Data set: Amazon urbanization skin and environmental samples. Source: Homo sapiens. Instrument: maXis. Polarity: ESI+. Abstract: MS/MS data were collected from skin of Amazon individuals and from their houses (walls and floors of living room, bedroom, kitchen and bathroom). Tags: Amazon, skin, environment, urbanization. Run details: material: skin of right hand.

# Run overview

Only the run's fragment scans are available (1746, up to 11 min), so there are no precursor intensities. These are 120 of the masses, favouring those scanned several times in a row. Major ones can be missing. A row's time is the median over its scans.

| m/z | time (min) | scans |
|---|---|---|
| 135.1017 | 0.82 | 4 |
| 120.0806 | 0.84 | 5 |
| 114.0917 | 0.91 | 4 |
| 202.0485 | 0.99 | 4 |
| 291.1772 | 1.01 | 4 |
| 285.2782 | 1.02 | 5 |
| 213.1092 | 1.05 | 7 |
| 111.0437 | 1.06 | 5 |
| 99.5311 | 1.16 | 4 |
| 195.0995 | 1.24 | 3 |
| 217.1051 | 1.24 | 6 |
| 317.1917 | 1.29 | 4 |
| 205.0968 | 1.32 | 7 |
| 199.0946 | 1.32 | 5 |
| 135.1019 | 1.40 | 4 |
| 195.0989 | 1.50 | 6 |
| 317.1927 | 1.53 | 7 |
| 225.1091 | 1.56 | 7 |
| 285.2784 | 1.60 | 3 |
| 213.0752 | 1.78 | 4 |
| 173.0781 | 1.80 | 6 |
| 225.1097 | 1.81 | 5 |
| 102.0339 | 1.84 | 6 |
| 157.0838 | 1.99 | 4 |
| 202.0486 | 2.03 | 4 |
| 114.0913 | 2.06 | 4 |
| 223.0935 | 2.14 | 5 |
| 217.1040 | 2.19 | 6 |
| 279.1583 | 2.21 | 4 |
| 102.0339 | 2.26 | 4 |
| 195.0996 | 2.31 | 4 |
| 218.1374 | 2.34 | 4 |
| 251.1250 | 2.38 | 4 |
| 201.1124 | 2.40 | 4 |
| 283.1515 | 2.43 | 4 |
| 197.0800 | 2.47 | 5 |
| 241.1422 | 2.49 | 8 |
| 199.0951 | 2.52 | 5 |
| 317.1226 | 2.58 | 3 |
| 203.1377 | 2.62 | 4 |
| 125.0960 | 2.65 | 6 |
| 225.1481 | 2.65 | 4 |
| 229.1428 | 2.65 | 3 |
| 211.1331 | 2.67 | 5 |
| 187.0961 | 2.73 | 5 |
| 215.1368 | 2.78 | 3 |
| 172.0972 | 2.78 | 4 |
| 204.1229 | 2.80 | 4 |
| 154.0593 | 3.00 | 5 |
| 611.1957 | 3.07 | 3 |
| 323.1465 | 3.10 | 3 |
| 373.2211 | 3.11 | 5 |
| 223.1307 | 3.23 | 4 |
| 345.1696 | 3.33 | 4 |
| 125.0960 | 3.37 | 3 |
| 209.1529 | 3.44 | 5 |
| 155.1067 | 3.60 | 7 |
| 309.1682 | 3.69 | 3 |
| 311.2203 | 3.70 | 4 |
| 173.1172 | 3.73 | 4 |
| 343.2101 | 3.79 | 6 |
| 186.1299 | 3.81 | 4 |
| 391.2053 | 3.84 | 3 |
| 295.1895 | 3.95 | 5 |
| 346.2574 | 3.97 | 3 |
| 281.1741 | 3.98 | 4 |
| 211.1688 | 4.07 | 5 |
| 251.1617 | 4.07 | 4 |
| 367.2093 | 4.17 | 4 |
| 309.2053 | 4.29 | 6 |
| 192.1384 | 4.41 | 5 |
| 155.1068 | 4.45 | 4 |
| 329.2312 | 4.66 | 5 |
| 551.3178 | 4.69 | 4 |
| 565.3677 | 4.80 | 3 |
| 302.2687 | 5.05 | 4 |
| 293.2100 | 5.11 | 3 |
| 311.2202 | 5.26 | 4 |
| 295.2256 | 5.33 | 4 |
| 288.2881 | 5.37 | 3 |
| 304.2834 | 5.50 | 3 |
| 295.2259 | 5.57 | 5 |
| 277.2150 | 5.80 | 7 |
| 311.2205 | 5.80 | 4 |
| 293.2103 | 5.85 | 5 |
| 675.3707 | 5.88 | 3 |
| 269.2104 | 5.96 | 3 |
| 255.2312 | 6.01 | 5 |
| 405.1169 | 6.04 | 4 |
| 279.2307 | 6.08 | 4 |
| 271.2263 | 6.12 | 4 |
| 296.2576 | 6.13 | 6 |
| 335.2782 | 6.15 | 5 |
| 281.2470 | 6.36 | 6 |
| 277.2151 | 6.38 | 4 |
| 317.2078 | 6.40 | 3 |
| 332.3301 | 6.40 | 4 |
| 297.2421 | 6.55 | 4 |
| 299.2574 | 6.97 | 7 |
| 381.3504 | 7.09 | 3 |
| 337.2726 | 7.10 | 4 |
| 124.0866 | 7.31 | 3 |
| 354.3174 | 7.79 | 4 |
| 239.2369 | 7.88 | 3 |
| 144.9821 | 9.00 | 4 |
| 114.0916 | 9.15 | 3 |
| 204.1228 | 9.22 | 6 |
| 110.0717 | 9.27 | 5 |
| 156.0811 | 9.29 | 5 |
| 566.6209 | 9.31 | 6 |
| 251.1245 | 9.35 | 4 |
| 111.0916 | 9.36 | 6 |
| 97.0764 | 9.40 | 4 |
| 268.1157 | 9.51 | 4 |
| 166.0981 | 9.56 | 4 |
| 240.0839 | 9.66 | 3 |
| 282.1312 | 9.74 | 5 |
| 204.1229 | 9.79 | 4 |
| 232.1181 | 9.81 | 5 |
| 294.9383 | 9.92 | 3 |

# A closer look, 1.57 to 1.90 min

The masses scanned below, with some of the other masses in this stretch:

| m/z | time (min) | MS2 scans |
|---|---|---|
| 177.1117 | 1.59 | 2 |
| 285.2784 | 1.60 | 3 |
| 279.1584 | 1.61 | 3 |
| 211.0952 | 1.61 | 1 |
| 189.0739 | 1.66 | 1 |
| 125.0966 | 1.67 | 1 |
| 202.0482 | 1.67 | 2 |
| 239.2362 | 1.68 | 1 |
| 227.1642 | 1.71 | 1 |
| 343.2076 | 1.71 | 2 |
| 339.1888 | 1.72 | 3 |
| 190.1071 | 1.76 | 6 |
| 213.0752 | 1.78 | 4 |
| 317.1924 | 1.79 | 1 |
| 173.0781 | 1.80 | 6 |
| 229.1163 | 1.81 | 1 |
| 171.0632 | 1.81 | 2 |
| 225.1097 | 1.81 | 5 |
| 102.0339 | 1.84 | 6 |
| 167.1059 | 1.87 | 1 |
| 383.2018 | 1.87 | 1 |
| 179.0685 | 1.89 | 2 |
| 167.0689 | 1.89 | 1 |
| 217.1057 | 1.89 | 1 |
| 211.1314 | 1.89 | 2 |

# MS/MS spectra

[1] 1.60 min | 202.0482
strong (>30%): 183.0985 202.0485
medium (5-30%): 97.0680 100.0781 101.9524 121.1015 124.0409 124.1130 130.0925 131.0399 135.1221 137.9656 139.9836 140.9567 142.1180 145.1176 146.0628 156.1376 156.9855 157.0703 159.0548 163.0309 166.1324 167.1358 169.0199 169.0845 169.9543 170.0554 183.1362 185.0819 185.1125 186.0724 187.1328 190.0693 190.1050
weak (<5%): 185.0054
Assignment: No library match. No confident formula.

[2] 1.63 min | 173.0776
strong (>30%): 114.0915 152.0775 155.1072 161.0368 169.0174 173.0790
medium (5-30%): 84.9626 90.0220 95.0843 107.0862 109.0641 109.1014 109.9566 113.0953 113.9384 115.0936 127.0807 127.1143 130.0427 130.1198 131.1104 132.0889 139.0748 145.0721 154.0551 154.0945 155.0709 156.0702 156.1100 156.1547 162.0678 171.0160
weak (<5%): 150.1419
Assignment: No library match. No confident formula.

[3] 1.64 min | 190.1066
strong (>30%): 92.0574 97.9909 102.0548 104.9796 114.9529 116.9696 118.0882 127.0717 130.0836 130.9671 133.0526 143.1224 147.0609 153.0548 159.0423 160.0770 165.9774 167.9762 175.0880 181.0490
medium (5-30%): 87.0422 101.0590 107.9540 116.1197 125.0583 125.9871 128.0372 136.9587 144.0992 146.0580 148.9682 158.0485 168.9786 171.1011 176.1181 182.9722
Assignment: Tentative composition C8H16NO4+. This scan alone may not settle the call. Much of the strong signal is not assigned to this ion.

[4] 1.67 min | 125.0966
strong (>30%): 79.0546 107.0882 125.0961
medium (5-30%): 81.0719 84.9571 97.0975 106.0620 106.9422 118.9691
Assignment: Tentative composition C8H13O+.

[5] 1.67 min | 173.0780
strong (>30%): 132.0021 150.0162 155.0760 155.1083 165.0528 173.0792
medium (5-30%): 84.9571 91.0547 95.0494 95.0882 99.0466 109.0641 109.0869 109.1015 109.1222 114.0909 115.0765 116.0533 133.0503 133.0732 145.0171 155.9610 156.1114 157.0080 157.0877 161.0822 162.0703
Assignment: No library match. No confident formula.

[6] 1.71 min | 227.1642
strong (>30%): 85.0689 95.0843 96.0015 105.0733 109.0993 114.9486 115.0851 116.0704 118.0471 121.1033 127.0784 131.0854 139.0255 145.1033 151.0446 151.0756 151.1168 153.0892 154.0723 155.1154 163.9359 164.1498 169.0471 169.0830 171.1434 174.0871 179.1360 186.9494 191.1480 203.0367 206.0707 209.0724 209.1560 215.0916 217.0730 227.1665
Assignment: Tentative composition C13H23O3+. Much of the strong signal is not assigned to this ion.

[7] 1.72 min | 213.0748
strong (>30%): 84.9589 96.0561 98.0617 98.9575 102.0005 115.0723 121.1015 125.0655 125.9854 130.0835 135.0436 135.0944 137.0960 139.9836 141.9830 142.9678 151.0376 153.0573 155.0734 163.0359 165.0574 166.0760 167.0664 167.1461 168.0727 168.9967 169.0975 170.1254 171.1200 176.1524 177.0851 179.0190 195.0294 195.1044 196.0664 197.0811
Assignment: The ion is C10H13O5+. This scan alone may not settle the call. Much of the strong signal is not assigned to this ion.

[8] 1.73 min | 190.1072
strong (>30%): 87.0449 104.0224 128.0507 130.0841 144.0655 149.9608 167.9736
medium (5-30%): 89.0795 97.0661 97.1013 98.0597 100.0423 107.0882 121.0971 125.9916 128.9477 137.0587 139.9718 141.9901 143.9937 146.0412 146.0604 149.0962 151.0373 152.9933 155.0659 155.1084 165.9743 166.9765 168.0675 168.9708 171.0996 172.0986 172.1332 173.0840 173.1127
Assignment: The ion is C8H16NO4+. Much of the strong signal is not assigned to this ion.

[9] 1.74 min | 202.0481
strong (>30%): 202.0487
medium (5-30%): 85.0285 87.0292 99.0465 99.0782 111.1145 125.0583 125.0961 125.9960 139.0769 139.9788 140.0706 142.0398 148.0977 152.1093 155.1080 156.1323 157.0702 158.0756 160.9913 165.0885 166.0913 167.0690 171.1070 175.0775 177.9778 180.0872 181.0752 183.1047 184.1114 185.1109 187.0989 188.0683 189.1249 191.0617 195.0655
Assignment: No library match. No confident formula. By mass alone: 85.0285 C4H5O2+.

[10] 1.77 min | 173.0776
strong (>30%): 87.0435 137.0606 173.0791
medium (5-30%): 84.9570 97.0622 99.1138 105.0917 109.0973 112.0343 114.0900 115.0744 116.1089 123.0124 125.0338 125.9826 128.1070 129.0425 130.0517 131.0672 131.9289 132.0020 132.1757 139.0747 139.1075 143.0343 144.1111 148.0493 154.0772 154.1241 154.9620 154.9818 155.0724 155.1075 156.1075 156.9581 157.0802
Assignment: Possibly a dimer of the ion at 87.0435. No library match. No confident formula. Neutral losses: C2H2O to 131.0672. By mass alone: 105.0917 C5H13O2+.

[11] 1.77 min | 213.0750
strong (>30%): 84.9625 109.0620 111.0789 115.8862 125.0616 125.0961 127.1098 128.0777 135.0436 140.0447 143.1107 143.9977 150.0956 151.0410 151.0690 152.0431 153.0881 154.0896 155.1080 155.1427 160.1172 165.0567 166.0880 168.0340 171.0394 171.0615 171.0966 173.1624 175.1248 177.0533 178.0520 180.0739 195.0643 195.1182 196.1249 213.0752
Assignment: Tentative composition C10H13O5+. Much of the strong signal is not assigned to this ion.

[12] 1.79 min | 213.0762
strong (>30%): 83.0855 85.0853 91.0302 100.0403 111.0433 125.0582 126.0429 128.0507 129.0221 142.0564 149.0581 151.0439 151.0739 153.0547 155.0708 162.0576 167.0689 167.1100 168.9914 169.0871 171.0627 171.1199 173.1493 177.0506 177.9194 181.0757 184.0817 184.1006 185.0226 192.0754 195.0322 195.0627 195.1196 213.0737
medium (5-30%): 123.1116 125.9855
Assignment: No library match. No confident formula. Neutral losses: CO2 to 169.0871, C2H4O2 to 153.0547. By mass alone: 155.0708 C8H11O3+, 83.0855 C6H11+.

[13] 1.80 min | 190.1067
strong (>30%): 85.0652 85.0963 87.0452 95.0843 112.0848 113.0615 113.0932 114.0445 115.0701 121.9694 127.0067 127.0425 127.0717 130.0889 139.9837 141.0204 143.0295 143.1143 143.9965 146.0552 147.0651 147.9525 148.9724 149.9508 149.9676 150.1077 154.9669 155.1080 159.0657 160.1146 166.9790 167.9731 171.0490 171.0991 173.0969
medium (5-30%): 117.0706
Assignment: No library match. No confident formula. By mass alone: 87.0452 C4H7O2+.

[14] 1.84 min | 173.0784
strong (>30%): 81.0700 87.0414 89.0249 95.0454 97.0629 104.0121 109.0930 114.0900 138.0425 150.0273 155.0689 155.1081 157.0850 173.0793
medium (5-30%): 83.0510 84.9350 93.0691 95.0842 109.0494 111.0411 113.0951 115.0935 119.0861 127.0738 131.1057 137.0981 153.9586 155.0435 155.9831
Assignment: Possibly a dimer of the ion at 87.0414. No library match. No confident formula. Neutral losses: H2O to 155.0689, CH2O2 to 127.0738.

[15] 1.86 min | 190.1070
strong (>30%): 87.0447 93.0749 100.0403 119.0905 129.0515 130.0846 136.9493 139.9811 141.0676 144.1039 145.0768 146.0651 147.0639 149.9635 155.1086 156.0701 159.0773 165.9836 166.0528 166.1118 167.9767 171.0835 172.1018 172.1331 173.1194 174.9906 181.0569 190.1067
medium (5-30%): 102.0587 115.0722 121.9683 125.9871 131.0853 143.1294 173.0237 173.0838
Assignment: Tentative composition C8H16NO4+. Much of the strong signal is not assigned to this ion.

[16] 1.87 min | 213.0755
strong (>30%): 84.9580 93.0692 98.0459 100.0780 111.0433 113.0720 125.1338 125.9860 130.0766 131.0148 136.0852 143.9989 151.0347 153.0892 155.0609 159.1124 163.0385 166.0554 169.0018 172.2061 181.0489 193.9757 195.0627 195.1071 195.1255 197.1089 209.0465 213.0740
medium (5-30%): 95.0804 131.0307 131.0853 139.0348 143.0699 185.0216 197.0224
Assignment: Tentative composition C10H13O5+. This scan alone may not settle the call. Much of the strong signal is not assigned to this ion.

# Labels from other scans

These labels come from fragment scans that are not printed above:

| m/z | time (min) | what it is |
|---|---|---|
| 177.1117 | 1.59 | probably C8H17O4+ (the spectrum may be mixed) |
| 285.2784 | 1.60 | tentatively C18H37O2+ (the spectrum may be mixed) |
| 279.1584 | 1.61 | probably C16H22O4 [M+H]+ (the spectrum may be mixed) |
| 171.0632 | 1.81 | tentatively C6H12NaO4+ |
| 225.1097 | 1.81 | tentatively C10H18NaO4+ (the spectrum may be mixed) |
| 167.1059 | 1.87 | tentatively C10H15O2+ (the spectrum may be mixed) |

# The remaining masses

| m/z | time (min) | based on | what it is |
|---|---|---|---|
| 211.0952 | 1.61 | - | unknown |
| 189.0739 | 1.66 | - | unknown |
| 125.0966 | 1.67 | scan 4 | tentatively C8H13O+ |
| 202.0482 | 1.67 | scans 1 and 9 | unknown |
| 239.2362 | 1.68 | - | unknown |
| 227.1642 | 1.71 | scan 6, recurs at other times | tentatively C13H23O3+ (the spectrum may be mixed) (perhaps background, or a peak's tail) |
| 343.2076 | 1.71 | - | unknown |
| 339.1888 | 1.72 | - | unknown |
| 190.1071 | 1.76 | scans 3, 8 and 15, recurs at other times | tentatively C8H16NO4+ (the spectrum may be mixed) (perhaps background, or a peak's tail) |
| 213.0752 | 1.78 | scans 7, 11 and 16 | probably C10H13O5+ (the spectrum may be mixed) |
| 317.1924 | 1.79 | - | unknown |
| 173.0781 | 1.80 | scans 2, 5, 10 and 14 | unknown |
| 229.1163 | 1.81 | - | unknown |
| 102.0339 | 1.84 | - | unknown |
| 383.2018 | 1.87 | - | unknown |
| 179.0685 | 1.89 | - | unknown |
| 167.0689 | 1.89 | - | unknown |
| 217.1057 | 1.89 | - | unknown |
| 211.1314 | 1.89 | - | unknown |